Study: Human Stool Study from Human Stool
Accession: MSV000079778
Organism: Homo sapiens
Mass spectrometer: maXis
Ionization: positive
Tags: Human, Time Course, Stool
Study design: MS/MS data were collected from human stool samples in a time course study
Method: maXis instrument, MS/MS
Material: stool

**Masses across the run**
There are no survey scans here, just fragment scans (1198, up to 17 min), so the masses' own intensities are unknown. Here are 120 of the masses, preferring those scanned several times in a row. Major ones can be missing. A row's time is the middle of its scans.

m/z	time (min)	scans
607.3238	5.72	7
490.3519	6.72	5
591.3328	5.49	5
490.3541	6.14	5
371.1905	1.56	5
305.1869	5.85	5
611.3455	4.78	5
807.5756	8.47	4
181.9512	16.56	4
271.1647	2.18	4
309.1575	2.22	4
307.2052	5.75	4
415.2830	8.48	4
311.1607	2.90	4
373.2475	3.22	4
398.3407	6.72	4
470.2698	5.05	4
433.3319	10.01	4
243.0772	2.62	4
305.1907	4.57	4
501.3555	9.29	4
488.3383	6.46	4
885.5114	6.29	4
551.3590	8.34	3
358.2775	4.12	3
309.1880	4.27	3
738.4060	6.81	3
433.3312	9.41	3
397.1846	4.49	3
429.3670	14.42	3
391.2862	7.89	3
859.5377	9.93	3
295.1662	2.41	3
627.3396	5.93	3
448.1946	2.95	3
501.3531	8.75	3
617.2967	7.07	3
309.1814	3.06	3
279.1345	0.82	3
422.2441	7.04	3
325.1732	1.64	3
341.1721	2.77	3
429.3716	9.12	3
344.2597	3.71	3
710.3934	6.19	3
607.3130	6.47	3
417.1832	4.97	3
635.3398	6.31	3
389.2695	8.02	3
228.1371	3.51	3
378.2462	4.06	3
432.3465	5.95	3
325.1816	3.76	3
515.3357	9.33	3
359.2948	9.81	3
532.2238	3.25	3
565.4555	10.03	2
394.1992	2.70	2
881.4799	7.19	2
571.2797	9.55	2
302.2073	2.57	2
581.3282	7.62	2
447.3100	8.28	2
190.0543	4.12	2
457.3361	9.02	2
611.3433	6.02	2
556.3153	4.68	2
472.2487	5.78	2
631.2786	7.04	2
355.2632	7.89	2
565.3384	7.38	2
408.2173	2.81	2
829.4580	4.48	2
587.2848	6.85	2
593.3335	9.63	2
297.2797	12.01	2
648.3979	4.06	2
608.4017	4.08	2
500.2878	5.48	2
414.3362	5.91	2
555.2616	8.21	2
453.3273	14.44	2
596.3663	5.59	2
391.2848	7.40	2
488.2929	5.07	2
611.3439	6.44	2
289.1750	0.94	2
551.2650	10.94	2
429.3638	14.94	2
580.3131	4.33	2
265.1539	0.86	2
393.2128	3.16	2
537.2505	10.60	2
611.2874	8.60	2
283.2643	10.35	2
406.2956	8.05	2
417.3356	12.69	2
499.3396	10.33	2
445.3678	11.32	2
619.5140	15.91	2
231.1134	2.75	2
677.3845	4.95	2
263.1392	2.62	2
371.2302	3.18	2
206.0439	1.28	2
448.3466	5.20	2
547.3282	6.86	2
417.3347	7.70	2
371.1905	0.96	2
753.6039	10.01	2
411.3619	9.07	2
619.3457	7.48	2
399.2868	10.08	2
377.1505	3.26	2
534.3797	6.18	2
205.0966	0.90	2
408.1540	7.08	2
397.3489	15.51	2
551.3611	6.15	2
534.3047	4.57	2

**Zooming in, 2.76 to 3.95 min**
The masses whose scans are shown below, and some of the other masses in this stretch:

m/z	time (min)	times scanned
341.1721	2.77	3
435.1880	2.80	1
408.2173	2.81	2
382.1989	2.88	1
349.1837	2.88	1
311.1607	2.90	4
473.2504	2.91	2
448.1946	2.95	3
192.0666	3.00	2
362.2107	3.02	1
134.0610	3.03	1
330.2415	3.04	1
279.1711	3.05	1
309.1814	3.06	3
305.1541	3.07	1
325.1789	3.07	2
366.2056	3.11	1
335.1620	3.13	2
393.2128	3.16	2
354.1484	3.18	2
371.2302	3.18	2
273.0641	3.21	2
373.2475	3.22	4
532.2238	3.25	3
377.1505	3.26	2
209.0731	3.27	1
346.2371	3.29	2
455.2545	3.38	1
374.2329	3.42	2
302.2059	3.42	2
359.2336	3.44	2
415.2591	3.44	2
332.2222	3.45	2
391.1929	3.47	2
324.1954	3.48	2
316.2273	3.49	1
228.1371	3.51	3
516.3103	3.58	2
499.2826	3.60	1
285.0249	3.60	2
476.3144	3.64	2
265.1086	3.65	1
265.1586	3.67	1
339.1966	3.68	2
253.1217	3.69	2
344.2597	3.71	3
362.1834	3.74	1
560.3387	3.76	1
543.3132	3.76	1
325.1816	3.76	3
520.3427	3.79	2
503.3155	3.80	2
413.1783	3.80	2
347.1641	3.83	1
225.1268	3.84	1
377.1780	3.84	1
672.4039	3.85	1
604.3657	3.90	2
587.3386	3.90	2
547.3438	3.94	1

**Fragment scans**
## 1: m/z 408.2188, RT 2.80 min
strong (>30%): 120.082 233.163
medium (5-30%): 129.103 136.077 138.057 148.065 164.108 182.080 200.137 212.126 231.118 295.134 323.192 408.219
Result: By mass alone: 164.108 C10H14NO+, 129.103 C6H13N2O+, 120.082 C8H10N+. Commonly read as 120.082 (phenylalanine immonium), though other structures fit.

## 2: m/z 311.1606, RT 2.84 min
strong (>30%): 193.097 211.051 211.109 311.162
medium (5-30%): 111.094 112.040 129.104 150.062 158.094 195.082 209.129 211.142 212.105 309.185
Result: By mass alone: 112.040 C5H6NO2+.

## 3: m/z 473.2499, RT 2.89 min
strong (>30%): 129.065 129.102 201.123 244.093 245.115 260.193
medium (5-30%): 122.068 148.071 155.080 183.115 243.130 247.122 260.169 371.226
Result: Unassigned.

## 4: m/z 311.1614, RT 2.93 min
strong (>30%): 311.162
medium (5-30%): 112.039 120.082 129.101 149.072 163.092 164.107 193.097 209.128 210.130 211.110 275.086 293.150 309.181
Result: Precursor loses H2O to 293.150. By mass alone: 112.039 C5H6NO2+.

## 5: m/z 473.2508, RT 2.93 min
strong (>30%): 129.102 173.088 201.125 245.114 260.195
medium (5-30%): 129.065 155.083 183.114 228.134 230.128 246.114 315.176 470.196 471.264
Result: No confident match or formula.

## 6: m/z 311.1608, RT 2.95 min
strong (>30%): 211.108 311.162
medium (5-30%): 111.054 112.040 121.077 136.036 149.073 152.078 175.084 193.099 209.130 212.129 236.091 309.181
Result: By mass alone: 112.040 C5H6NO2+.

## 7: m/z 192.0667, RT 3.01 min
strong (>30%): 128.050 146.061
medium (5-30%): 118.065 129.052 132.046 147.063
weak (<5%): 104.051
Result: [M+H]+, C10H9NO3, O=C(O)CC1C(O)=Nc2ccccc21, (2-oxo-2,3-dihydro-1H-indol-3-yl)acetic acid [level 2]. (Organoheterocyclic compounds / Indoles and derivatives).
Peak assignments:
m/z 146.061 C9H8NO+ (loss of CH2O2)
m/z 128.050 C9H6N+ (loss of CH2O2 + H2O)
m/z 118.065 C8H8N+ (loss of C2H2O3)

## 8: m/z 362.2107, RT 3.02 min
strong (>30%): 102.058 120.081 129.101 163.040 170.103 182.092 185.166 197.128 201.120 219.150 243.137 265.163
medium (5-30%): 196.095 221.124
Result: By mass alone: 120.081 C8H10N+. Commonly read as 120.081 (phenylalanine immonium), though other structures fit.

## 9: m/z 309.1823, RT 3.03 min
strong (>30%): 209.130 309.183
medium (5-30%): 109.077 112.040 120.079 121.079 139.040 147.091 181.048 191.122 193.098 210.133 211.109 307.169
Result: Tentative composition C16H25N2O4+. Confidence 0.67.
Peak assignments:
m/z 309.183 precursor
m/z 209.130 C11H17N2O2+
m/z 193.098 C10H13N2O2+
m/z 181.048 C9H9O4+
m/z 147.091 C9H11N2+
m/z 139.040 C7H7O3+
m/z 112.040 C5H6NO2+

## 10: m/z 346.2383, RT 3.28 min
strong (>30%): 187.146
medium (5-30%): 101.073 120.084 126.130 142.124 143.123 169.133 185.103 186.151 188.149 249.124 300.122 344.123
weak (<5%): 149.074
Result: Tentative composition C21H32NO3+. Much of the strong signal is not assigned to this ion.

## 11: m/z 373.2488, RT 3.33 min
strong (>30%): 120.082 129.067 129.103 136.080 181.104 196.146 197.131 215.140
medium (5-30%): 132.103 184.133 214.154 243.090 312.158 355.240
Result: Tentative composition C22H33N2O3+.

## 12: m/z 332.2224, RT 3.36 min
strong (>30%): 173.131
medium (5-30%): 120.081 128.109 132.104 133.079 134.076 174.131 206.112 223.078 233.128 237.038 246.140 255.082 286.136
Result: Tentative composition C20H30NO3+. Much of the strong signal is not assigned to this ion.

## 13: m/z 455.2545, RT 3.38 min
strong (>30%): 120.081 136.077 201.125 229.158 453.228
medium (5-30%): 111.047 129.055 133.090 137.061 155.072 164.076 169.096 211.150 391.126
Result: By mass alone: 136.077 C8H10NO+, 120.081 C8H10N+. Commonly read as 136.077 (tyrosine immonium), 120.081 (phenylalanine immonium), though other structures fit.

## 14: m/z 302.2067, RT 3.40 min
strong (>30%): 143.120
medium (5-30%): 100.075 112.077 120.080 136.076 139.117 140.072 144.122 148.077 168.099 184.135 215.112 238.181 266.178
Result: By mass alone: 140.072 C7H10NO2+, 120.080 C8H10N+, 112.077 C6H10NO+.

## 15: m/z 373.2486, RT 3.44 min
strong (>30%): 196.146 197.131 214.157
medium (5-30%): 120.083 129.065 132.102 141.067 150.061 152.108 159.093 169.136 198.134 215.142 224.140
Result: Tentative composition C22H33N2O3+. Another ion of the same compound would help confirm this. Confidence 0.82.
Peak assignments:
m/z 224.140 C13H20O3+•
m/z 215.142 C15H19O+
m/z 197.131 C15H17+
m/z 132.102 C6H14NO2+
m/z 129.065 C5H9N2O2+

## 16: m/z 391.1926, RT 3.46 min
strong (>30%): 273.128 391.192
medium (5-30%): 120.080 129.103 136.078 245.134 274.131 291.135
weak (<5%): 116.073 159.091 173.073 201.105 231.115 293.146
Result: Precursor loses C6H10O4 to 245.134. By mass alone: 159.091 C10H11N2+, 129.103 C6H13N2O+.

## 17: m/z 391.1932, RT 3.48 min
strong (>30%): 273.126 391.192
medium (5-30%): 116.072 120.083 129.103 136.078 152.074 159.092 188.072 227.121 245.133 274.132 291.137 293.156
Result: Precursor loses C6H10O4 to 245.133.

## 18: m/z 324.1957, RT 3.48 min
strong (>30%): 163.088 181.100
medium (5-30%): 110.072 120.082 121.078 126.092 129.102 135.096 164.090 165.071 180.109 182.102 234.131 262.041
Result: Tentative composition C21H26NO2+. Confidence 0.80.
Peak assignments:
m/z 181.100 C14H13+
m/z 165.071 C13H9+
m/z 126.092 C7H12NO+

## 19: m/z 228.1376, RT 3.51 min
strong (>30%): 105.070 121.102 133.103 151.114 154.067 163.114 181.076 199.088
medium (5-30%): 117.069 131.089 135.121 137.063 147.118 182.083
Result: By mass alone: 121.102 C9H13+, 105.070 C8H9+.

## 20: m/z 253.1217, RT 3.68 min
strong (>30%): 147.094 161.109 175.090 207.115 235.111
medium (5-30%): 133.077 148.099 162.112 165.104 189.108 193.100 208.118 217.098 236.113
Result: Precursor loses H2O to 235.111, CH2O2 to 207.115, C2H4O2 to 193.100.

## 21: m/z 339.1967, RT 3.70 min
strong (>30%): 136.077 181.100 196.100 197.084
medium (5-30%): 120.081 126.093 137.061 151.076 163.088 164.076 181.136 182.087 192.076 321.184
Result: Precursor loses H2O to 321.184. By mass alone: 151.076 C9H11O2+, 120.081 C8H10N+.

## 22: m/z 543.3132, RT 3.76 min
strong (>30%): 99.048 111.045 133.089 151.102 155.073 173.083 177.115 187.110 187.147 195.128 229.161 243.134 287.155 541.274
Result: By mass alone: 111.045 C6H7O2+.

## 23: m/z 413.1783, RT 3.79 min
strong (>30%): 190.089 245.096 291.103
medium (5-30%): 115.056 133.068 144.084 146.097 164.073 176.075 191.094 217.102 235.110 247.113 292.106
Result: By mass alone: 146.097 C10H12N+.

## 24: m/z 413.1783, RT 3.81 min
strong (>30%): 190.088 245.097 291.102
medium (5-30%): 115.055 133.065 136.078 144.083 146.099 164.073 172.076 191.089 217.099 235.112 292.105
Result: By mass alone: 115.055 C9H7+.

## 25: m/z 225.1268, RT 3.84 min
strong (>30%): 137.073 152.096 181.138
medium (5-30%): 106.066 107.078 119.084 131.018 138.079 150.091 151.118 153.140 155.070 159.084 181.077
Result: Precursor loses CO2 to 181.138.

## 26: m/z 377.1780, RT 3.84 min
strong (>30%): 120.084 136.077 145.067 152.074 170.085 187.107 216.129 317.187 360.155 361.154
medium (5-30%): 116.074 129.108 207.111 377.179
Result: By mass alone: 136.077 C8H10NO+. Commonly read as 136.077 (tyrosine immonium), though other structures fit.

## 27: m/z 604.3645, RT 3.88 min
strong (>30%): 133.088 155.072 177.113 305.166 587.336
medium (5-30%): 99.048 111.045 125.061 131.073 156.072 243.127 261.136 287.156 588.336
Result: Precursor loses NH3 to 587.336. By mass alone: 111.045 C6H7O2+.

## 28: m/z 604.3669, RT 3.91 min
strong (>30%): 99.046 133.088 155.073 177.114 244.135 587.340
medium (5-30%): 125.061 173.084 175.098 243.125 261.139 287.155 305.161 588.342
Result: Precursor loses NH3 to 587.340.

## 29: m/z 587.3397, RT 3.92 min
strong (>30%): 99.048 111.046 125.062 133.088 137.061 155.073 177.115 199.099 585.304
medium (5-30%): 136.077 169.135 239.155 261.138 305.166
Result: Tentative composition C26H47N6O9+. A better scan would help confirm this. Confidence 0.73.
Peak assignments:
m/z 305.166 C20H21N2O+
m/z 261.138 C18H17N2+
m/z 239.155 C16H19N2+
m/z 177.115 C11H15NO+•
m/z 155.073 C11H9N+•
m/z 133.088 C9H11N+•

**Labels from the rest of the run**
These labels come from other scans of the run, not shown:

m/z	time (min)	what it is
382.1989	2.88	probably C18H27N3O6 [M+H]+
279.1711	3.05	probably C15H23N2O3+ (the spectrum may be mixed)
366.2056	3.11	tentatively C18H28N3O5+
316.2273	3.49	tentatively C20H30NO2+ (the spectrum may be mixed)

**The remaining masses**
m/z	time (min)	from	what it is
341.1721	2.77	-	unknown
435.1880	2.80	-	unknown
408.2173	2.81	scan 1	unknown
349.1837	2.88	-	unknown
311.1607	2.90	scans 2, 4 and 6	unknown
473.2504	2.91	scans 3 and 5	unknown
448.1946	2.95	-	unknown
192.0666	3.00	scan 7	putatively (2-oxo-2,3-dihydro-1H-indol-3-yl)acetic acid, C10H9NO3 [M+H]+
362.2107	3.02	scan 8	unknown
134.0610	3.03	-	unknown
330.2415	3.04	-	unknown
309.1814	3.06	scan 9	tentatively C16H25N2O4+
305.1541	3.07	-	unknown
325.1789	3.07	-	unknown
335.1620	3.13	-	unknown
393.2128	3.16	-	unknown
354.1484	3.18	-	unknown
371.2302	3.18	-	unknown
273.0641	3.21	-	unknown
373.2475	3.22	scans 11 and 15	tentatively C22H33N2O3+
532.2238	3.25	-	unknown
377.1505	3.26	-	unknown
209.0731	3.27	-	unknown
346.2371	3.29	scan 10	tentatively C21H32NO3+ (the spectrum may be mixed)
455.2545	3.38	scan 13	unknown
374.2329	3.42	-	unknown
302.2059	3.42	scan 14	unknown
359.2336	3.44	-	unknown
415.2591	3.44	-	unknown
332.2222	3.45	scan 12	tentatively C20H30NO3+ (the spectrum may be mixed)
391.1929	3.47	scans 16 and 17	unknown
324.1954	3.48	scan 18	tentatively C21H26NO2+
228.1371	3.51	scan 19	unknown
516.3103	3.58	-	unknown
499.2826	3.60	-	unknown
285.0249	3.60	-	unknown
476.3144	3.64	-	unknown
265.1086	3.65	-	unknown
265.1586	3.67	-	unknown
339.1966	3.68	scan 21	unknown
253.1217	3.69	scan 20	unknown
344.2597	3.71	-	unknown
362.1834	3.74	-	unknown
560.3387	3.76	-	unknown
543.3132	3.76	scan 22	unknown
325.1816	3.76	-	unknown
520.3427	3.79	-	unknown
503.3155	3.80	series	probably a PEG-type polymer or detergent, in a series 44.026 Da apart in neutral mass
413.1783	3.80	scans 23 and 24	unknown
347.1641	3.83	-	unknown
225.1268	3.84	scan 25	unknown
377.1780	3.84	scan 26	unknown
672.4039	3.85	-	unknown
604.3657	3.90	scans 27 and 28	unknown
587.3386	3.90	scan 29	tentatively C26H47N6O9+
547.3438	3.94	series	probably a PEG-type polymer or detergent, in a series 44.026 Da apart in neutral mass